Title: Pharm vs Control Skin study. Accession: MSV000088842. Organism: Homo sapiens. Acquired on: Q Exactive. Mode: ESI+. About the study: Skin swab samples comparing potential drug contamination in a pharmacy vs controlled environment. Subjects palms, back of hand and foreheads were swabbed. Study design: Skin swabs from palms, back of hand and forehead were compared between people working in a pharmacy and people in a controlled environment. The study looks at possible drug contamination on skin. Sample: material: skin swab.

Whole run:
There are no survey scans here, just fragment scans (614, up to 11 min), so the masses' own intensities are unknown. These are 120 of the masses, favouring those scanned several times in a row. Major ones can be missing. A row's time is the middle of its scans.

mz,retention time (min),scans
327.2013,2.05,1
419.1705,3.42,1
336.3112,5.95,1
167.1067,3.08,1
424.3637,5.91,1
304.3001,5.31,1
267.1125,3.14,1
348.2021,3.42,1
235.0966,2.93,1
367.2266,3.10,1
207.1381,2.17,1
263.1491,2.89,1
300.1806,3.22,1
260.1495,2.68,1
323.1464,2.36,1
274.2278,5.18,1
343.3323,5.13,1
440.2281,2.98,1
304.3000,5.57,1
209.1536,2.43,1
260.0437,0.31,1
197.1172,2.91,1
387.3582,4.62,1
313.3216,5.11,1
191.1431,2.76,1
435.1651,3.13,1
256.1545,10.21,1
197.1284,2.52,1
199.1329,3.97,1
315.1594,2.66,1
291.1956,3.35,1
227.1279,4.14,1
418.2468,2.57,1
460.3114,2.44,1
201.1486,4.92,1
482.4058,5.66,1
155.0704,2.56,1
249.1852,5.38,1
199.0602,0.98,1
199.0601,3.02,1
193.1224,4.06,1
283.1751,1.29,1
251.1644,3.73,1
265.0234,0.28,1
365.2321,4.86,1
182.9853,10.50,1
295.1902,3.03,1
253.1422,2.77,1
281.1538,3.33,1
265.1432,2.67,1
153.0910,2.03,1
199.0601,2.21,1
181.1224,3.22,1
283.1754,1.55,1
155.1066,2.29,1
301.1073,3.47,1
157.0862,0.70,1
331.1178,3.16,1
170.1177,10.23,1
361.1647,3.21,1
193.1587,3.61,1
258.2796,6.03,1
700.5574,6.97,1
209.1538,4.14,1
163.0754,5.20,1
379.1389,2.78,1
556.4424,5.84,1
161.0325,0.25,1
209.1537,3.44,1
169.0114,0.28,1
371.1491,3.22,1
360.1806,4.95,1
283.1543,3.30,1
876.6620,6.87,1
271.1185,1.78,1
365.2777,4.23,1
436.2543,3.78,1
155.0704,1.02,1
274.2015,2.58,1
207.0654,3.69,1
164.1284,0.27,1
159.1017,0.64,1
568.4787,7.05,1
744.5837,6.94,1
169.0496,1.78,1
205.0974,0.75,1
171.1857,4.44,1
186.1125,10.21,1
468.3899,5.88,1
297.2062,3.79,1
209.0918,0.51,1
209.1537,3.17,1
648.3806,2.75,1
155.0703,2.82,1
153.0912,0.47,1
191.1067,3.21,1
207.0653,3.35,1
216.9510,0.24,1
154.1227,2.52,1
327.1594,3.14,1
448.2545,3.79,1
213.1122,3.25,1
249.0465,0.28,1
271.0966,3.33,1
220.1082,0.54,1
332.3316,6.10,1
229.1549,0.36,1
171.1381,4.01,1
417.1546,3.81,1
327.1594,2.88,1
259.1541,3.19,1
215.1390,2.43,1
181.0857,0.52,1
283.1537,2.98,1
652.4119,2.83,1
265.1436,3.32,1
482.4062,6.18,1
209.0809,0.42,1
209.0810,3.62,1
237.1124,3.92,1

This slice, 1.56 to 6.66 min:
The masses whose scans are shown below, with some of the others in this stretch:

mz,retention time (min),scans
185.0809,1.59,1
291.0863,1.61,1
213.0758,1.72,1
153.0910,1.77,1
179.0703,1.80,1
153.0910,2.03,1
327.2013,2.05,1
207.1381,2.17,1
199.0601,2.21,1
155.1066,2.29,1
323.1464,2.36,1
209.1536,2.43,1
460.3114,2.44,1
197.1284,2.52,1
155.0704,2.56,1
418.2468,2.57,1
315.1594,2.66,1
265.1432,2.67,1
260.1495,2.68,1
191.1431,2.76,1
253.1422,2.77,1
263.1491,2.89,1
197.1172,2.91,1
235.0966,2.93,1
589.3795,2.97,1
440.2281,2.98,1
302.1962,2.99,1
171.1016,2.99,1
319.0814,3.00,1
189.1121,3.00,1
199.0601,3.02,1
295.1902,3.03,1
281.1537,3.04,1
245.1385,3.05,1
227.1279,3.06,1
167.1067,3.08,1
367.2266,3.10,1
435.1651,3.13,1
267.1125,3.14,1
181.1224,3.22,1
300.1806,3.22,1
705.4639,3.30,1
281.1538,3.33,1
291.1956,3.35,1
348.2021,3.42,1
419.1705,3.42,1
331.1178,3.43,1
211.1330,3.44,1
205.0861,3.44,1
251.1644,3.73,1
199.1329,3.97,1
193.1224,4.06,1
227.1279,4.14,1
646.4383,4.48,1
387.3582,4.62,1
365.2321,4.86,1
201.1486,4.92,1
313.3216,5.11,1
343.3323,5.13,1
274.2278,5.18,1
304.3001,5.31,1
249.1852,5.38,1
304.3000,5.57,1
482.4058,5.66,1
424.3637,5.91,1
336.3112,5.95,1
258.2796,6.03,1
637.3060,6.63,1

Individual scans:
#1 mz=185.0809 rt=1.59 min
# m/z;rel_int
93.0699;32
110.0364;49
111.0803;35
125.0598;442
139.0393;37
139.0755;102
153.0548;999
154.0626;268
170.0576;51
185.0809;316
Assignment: C9H12O4, seen as [M+H]+. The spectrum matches 3,4,5-Trimethoxyphenol, COc1cc(O)cc(OC)c1OC (MSI level 2). Compound class: Benzenoids > Phenols.
Peaks:
- m/z 185.0809 C9H13O4+ (precursor)
- m/z 154.0626 C8H10O3+•
- m/z 153.0548 C8H9O3+ loss of CH4O
- m/z 139.0393 C7H7O3+ loss of C2H6O
- m/z 125.0598 C7H9O2+ loss of C2H4O2

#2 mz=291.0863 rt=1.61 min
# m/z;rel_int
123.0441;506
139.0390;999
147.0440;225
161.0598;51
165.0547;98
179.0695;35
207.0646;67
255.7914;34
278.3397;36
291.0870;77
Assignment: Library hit: epicatechin; C15H14O6; [M+H]+; Oc1cc(O)c2c(c1)OC(c1ccc(O)c(O)c1)C(O)C2. Alternative with the same formula: 3`,4,4`,5,7-Pentahydroxyflavan (Oc1cc(O)c2c(c1)OC(c1ccc(O)c(O)c1)CC2O). Belongs to Flavonoids.
Peaks:
- m/z 291.0870 C15H15O6+ (precursor)
- m/z 207.0646 C11H11O4+ loss of C4H4O2
- m/z 179.0695 C10H11O3+ loss of C5H4O3
- m/z 165.0547 C9H9O3+ loss of C6H6O3
- m/z 161.0598 C10H9O2+ loss of C5H6O4
- m/z 147.0440 C9H7O2+ loss of C6H8O4
- m/z 139.0390 C7H7O3+ loss of C8H8O3
- m/z 123.0441 C7H7O2+ loss of C8H8O4

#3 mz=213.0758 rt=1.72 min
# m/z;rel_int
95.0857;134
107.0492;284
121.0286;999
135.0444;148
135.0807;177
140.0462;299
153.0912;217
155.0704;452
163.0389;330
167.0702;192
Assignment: Ion C10H13O5+, likely [M+H]+ of C10H12O5; structure open. Confidence 0.97.
Peaks:
- m/z 167.0702 C9H11O3+ loss of CH2O2
- m/z 163.0389 C9H7O3+
- m/z 155.0704 C8H11O3+ loss of C2H2O2
- m/z 140.0462 C7H8O3+•
- m/z 135.0807 C9H11O+ loss of CH2O4
- m/z 135.0444 C8H7O2+ loss of C2H6O3
- m/z 121.0286 C7H5O2+ loss of C3H8O3
- m/z 107.0492 C7H7O+ loss of C3H6O4
- m/z 95.0857 C7H11+ loss of C3H2O5

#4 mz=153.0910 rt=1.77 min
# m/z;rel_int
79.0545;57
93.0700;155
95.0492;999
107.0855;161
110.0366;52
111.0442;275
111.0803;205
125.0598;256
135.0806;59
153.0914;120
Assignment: The ion is C9H13O2+. Confidence 1.00.
Peaks:
- m/z 153.0914 C9H13O2+ (precursor)
- m/z 135.0806 C9H11O+ loss of H2O
- m/z 125.0598 C7H9O2+ loss of C2H4
- m/z 111.0803 C7H11O+ loss of C2H2O
- m/z 111.0442 C6H7O2+ loss of C3H6
- m/z 107.0855 C8H11+ loss of CH2O2
- m/z 95.0492 C6H7O+ loss of C3H6O
- m/z 93.0700 C7H9+ loss of C2H4O2
- m/z 79.0545 C6H7+ loss of C3H6O2

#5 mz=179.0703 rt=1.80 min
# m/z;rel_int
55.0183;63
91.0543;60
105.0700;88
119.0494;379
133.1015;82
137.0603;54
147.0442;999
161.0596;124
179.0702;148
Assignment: Tentative: Coniferyl aldehyde (C10H10O3, [M+H]+), c1cc(O)c(OC)cc1C=CC=O, or a close isomer. Belongs to Phenols.
Peaks:
- m/z 179.0702 C10H11O3+ (precursor)
- m/z 161.0596 C10H9O2+ loss of H2O
- m/z 147.0442 C9H7O2+ loss of CH4O
- m/z 119.0494 C8H7O+ loss of C2H4O2
- m/z 105.0700 C8H9+ loss of C2H2O3
- m/z 91.0543 C7H7+ loss of C3H4O3
- m/z 55.0183 C3H3O+ loss of C7H8O2

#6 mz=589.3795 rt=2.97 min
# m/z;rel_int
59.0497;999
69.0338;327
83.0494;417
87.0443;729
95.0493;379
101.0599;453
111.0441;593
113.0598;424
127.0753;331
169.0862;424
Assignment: Small ions: 169.0862 C9H13O3+, 127.0753 C7H11O2+, 113.0598 C6H9O2+, 111.0441 C6H7O2+, 101.0599 C5H9O2+, 95.0493 C6H7O+, 87.0443 C4H7O2+, 83.0494 C5H7O+, 69.0338 C4H5O+, 59.0497 C3H7O+. Formula: undetermined. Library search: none.

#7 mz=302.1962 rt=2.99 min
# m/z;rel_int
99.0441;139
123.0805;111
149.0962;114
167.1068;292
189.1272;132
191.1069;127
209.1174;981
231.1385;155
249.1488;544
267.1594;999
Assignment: The ion is C15H28NO5+. Confidence 1.00.
Peaks:
- m/z 267.1594 C15H23O4+ loss of H2O + NH3
- m/z 249.1488 C15H21O3+ loss of 2 H2O + NH3
- m/z 231.1385 C15H19O2+
- m/z 209.1174 C12H17O3+
- m/z 191.1069 C12H15O2+
- m/z 189.1272 C13H17O+
- m/z 167.1068 C10H15O2+ loss of C5H13NO3
- m/z 149.0962 C10H13O+
- m/z 123.0805 C8H11O+ loss of C7H17NO4
- m/z 99.0441 C5H7O2+

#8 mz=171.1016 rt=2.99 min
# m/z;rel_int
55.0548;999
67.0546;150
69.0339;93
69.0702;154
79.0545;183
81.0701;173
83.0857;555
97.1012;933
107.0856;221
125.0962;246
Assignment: The ion is C9H15O3+. Confidence 1.00. Likely class: Lactones.
Peaks:
- m/z 125.0962 C8H13O+ loss of CH2O2
- m/z 107.0856 C8H11+ loss of CH2O2 + H2O
- m/z 97.1012 C7H13+ loss of C2H2O3
- m/z 83.0857 C6H11+ loss of C3H4O3
- m/z 81.0701 C6H9+ loss of C3H6O3
- m/z 79.0545 C6H7+ loss of C3H8O3
- m/z 69.0702 C5H9+ loss of C4H6O3
- m/z 69.0339 C4H5O+ loss of C5H10O2
- m/z 67.0546 C5H7+ loss of C4H8O3
- m/z 55.0548 C4H7+ loss of C5H8O3

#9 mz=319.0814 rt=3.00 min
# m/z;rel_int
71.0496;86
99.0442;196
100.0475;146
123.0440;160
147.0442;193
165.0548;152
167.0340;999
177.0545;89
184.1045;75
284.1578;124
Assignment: Ion C16H15O7+, likely [M+H]+ of C16H14O7; structure open. Confidence 0.98. Likely class: Flavonoids.
Candidates for C16H14O7 [M+H]+, with the chance of each:
- O=Cc1c(O)cc(O)c2c1OC(c1ccc(O)c(O)c1)C(O)C2 0.07
- O=Cc1c(O)cc2c(c1O)CC(O)C(c1ccc(O)c(O)c1)O2 0.05
- not listed 0.88
Peaks:
- m/z 177.0545 C10H9O3+ loss of C6H6O4
- m/z 167.0340 C8H7O4+ loss of C8H8O3
- m/z 165.0548 C9H9O3+ loss of C7H6O4
- m/z 147.0442 C9H7O2+ loss of C7H8O5
- m/z 123.0440 C7H7O2+ loss of C9H8O5
- m/z 99.0442 C5H7O2+
- m/z 71.0496 C4H7O+

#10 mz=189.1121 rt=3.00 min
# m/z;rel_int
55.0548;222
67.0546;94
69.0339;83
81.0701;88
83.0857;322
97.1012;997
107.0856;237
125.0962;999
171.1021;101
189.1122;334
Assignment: Level 2: Azelaic acid | C9H16O4 | [M+H]+ | O=C(O)CCCCCCCC(=O)O Shorthand FA 9:1;O2. Compound class: Lipids and lipid-like molecules / Fatty Acyls.
Peaks:
- m/z 189.1122 C9H17O4+ (precursor)
- m/z 171.1021 C9H15O3+ loss of H2O
- m/z 125.0962 C8H13O+ loss of CH2O2 + H2O
- m/z 107.0856 C8H11+
- m/z 97.1012 C7H13+ loss of C2H4O4
- m/z 83.0857 C6H11+ loss of C3H6O4
- m/z 81.0701 C6H9+ loss of C3H8O4
- m/z 69.0339 C4H5O+ loss of C5H12O3
- m/z 67.0546 C5H7+ loss of C4H10O4
- m/z 55.0548 C4H7+ loss of C5H10O4

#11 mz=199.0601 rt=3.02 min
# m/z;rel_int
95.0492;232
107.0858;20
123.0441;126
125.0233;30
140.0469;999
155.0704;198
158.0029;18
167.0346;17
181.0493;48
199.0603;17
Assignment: Neutral formula C9H10O5 ([M+H]+); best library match Syringic acid, SMILES COc1cc(C(=O)O)cc(OC)c1O. Compound class: Benzene and substituted derivatives.
Peaks:
- m/z 199.0603 C9H11O5+ (precursor)
- m/z 181.0493 C9H9O4+ loss of H2O
- m/z 167.0346 C8H7O4+ loss of CH4O
- m/z 155.0704 C8H11O3+ loss of CO2
- m/z 140.0469 C7H8O3+•
- m/z 125.0233 C6H5O3+ loss of C3H6O2
- m/z 123.0441 C7H7O2+ loss of C2H4O3
- m/z 95.0492 C6H7O+ loss of C3H4O4

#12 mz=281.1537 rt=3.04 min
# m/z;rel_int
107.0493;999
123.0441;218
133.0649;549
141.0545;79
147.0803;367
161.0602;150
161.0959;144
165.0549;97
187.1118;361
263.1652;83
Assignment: The ion is C19H21O2+. Confidence 0.98.
Peaks:
- m/z 187.1118 C13H15O+ loss of C6H6O
- m/z 161.0959 C11H13O+ loss of C8H8O
- m/z 161.0602 C10H9O2+ loss of C9H12
- m/z 147.0803 C10H11O+ loss of C9H10O
- m/z 133.0649 C9H9O+ loss of C10H12O
- m/z 123.0441 C7H7O2+ loss of C12H14
- m/z 107.0493 C7H7O+ loss of C12H14O

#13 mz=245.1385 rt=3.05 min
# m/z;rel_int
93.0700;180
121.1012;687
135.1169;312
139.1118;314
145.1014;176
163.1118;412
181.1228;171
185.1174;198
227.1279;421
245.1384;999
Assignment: Ion C12H21O5+, likely [M+H]+ of C12H20O5; structure open. Confidence 0.93.
Candidates for C12H20O5 [M+H]+, with the chance of each:
- Pandangolide 1a, CC1CCCCCC(O)C(=O)C(O)CC(=O)O1 0.09
- 6-[5-(carboxymethyl)oxolan-2-yl]hexanoic acid, O=C(O)CCCCCC1CCC(CC(=O)O)O1 0.05
- O=C(O)CCCCCCCC1OC(=O)CC1O 0.03
- not listed 0.83
Peaks:
- m/z 245.1384 C12H21O5+ (precursor)
- m/z 227.1279 C12H19O4+ loss of H2O
- m/z 185.1174 C10H17O3+ loss of C2H4O2
- m/z 181.1228 C11H17O2+ loss of CH2O2 + H2O
- m/z 163.1118 C11H15O+
- m/z 145.1014 C11H13+
- m/z 139.1118 C9H15O+ loss of C3H6O4
- m/z 135.1169 C10H15+ loss of C2H6O5
- m/z 121.1012 C9H13+ loss of C3H8O5
- m/z 93.0700 C7H9+ loss of C5H12O5

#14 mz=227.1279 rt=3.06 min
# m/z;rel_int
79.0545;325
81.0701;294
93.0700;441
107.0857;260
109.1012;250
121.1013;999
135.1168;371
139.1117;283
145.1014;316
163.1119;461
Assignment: Comes out with scan 13, and the two masses fit one molecule, C12H20O5, as [M+H]+ there and [M+H-H2O]+ here. That would make the ion C12H19O4+.
Peaks:
- m/z 163.1119 C11H15O+ loss of CH2O2 + H2O
- m/z 145.1014 C11H13+
- m/z 139.1117 C9H15O+ loss of C3H4O3
- m/z 135.1168 C10H15+ loss of C2H4O4
- m/z 121.1013 C9H13+ loss of C3H6O4
- m/z 109.1012 C8H13+ loss of C4H6O4
- m/z 107.0857 C8H11+ loss of C4H8O4
- m/z 93.0700 C7H9+ loss of C5H10O4
- m/z 81.0701 C6H9+ loss of C6H10O4
- m/z 79.0545 C6H7+ loss of C6H12O4

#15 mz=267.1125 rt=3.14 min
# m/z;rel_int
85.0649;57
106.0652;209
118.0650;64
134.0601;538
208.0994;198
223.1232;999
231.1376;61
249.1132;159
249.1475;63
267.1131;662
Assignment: Possibly a dimer of the ion at 134.0601. Neutral losses: CO2 to 223.1232. Small ions: 118.0650 C8H8N+, 106.0652 C7H8N+, 85.0649 C5H9O+. Tentative formulas, best first: C16H15N2O2+, score 0.38. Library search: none.

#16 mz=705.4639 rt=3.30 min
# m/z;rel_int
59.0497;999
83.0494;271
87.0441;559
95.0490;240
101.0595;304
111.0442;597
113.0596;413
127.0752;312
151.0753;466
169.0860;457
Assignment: Tentative formulas, best first: C33H69O15+, score 0.59; C44H66O5P+, score 0.12. The first would be C33H68O15 as [M+H]+. Assuming C33H69O15+: assigned product ions: 169.0860 C9H13O3+, 151.0753 C9H11O2+, 127.0752 C7H11O2+, 113.0596 C6H9O2+, 111.0442 C6H7O2+, 101.0595 C5H9O2+, 95.0490 C6H7O+, 87.0441 C4H7O2+, 83.0494 C5H7O+, 59.0497 C3H7O+. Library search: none.

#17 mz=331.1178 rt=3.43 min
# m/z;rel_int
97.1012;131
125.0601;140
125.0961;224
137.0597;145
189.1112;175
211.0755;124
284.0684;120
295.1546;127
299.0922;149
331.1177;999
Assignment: The ion is C18H19O6+. Confidence 0.99.
Peaks:
- m/z 331.1177 C18H19O6+ (precursor)
- m/z 299.0922 C17H15O5+ loss of CH4O
- m/z 284.0684 C16H12O5+•
- m/z 211.0755 C14H11O2+ loss of C4H8O4
- m/z 137.0597 C8H9O2+ loss of C10H10O4
- m/z 125.0961 C8H13O+
- m/z 125.0601 C7H9O2+
- m/z 97.1012 C7H13+

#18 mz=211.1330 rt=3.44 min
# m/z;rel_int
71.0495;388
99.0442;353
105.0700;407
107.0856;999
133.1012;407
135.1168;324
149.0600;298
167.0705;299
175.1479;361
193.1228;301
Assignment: The ion is C12H19O3+. Confidence 1.00.
Peaks:
- m/z 193.1228 C12H17O2+ loss of H2O
- m/z 167.0705 C9H11O3+ loss of C3H8
- m/z 149.0600 C9H9O2+
- m/z 135.1168 C10H15+ loss of C2H4O3
- m/z 133.1012 C10H13+ loss of C2H6O3
- m/z 107.0856 C8H11+ loss of C4H8O3
- m/z 105.0700 C8H9+ loss of C4H10O3
- m/z 99.0442 C5H7O2+ loss of C7H12O
- m/z 71.0495 C4H7O+ loss of C8H12O2

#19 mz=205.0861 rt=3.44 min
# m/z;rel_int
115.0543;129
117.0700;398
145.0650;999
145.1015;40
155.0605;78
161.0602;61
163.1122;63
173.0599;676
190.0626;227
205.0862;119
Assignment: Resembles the [M+H-H2O]+ spectrum of Sinapyl alcohol (COc1cc(C=CCO)cc(OC)c1O, m/z 193.0859); the precursor differs by +C. Ion formula C12H13O3+. The scaffold is a hypothesis.
Peaks:
- m/z 205.0862 C12H13O3+ (precursor)
- m/z 190.0626 C11H10O3+•
- m/z 173.0599 C11H9O2+ loss of CH4O
- m/z 161.0602 C10H9O2+ loss of C2H4O
- m/z 145.0650 C10H9O+ loss of C2H4O2
- m/z 117.0700 C9H9+ loss of C3H4O3
- m/z 115.0543 C9H7+ loss of C3H6O3

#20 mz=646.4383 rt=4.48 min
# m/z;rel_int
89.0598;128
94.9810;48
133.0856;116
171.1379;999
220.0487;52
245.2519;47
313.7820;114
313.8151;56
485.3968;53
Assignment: [M+NH4]+ of C30H60O13, probably CCCCCCCC(=O)OCCOCCOCCOCCOCCOCCOCCOCCOCCOCCOCCO. Confidence 0.70. Likely class: Fatty Acyls.
Candidates for C30H60O13 [M+NH4]+, with the chance of each:
- CCCCCCCC(=O)OCCOCCOCCOCCOCCOCCOCCOCCOCCOCCOCCO 0.70
- CCCCC(CC)C(=O)OCCOCCOCCOCCOCCOCCOCCOCCOCCOCCOCCO 0.07
- not listed 0.23
Peaks:
- m/z 171.1379 C10H19O2+ (*CCOC(=O)CCCCCCC)
- m/z 133.0856 C6H13O3+ (*CCOCCOCCO)
- m/z 89.0598 C4H9O2+ (*CCOCCO)

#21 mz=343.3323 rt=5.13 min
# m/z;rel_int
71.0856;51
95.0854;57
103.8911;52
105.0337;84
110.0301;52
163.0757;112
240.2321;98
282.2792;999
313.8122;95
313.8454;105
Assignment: Ion C20H43N2O2+, likely [M+H]+ of C20H42N2O2; structure open. Confidence 0.90.
Candidates for C20H42N2O2 [M+H]+, with the chance of each:
- N-[2-(2-hydroxyethylamino)ethyl]hexadecanamide, CCCCCCCCCCCCCCCC(=O)NCCNCCO 0.16
- CCCCCCCCCCCCCCCC(=O)N(CCN)CCO (in silico) 0.06
- not listed 0.78
Peaks:
- m/z 282.2792 C18H36NO+ loss of C2H7NO
- m/z 240.2321 C15H30NO+ loss of C5H13NO
- m/z 95.0854 C7H11+
- m/z 71.0856 C5H11+

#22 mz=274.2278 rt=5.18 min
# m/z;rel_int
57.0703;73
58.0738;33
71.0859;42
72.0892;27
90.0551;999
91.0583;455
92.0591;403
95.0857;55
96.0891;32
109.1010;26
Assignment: Small ions: 95.0857 C7H11+, 57.0703 C4H9+. Formula: undetermined. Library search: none.

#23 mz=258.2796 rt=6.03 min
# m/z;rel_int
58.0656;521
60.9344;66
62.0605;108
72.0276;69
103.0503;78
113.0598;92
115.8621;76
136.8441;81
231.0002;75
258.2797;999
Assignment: Ion formula probably C16H36NO+. Confidence 0.76.
Peaks:
- m/z 258.2797 C16H36NO+ (precursor)
- m/z 62.0605 C2H8NO+ loss of C14H28
- m/z 58.0656 C3H8N+

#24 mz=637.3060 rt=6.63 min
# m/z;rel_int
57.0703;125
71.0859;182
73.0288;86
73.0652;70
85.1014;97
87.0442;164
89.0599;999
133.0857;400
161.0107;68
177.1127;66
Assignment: Tentative formulas, best first: C29H49O15+, score 0.57. The first would be C29H48O15 as [M+H]+. Assuming C29H49O15+: assigned product ions: 177.1127 C8H17O4+, 133.0857 C6H13O3+, 89.0599 C4H9O2+, 87.0442 C4H7O2+, 85.1014 C6H13+, 73.0652 C4H9O+, 73.0288 C3H5O2+, 71.0859 C5H11+, 57.0703 C4H9+. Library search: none.

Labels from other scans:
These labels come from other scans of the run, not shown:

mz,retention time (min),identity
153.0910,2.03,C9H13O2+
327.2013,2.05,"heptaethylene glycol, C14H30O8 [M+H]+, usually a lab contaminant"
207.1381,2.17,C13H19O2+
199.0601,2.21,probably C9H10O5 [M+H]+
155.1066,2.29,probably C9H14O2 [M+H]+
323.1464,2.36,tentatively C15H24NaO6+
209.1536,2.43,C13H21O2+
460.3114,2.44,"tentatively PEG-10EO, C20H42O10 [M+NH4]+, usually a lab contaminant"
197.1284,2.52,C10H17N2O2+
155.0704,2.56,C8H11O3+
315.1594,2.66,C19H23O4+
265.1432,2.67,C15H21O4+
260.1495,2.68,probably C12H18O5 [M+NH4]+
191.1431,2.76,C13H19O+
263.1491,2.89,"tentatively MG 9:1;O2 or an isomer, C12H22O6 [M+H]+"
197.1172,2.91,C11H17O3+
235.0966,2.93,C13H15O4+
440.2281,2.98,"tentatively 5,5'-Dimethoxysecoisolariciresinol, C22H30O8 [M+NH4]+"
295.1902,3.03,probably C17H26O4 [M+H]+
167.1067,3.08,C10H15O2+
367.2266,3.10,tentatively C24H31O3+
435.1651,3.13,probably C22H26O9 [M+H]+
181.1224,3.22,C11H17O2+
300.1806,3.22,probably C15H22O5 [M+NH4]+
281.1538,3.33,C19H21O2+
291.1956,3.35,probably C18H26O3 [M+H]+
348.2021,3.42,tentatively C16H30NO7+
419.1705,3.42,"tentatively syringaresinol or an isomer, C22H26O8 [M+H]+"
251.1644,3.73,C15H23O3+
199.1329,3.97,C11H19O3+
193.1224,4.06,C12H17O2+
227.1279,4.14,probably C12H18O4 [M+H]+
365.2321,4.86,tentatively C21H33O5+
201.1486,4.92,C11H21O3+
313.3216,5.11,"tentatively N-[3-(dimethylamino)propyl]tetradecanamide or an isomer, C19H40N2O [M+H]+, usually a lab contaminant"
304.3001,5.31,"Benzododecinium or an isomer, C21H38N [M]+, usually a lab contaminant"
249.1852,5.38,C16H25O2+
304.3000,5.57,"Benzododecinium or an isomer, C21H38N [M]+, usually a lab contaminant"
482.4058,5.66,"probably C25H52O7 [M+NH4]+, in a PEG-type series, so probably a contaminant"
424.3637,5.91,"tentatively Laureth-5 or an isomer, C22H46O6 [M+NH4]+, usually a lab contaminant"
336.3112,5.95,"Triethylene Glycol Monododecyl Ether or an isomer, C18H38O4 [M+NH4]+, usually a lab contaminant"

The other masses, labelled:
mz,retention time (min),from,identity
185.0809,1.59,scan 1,"putatively 3,4,5-Trimethoxyphenol, C9H12O4 [M+H]+"
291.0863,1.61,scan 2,"putatively epicatechin or an isomer, C15H14O6 [M+H]+"
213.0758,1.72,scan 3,probably C10H12O5 [M+H]+
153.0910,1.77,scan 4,C9H13O2+
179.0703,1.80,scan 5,"tentatively Coniferyl aldehyde or an isomer, C10H10O3 [M+H]+"
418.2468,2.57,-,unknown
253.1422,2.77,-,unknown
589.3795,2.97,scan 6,unknown
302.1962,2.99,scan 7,C15H28NO5+
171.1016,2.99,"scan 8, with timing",probably [M+H-H2O]+ of the molecule that gives 189.1121 (putatively Azelaic acid)
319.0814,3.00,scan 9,probably C16H14O7 [M+H]+
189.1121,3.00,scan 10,"putatively Azelaic acid, C9H16O4 [M+H]+"
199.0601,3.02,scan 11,"putatively Syringic acid, C9H10O5 [M+H]+"
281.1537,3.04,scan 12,C19H21O2+
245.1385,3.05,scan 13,probably C12H20O5 [M+H]+
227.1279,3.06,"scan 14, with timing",probably [M+H-H2O]+ of the molecule that gives 245.1385 (C12H20O5)
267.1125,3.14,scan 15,unknown
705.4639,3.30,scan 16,unknown
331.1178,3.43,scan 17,C18H19O6+
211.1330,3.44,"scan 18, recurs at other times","C12H19O3+ (perhaps background, or a peak's tail)"
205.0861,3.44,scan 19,C12H13O3+
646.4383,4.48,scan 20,"likely CCCCCCCC(=O)OCCOCCOCCOCCOCCOCCOCCOCCOCCOCCOCCO, C30H60O13 [M+NH4]+, usually a lab contaminant"
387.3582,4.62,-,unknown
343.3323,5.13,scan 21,probably C20H42N2O2 [M+H]+
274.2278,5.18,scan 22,unknown
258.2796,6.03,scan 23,tentatively C16H36NO+
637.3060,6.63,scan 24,unknown

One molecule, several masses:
- At 3.00 min, 2 masses probably come from one molecule, putatively Azelaic acid (C9H16O4): 189.1121 [M+H]+ and 171.1016 [M+H-H2O]+.
- At 3.05 min, 2 masses probably come from one molecule, C12H20O5: 245.1385 [M+H]+ and 227.1279 [M+H-H2O]+.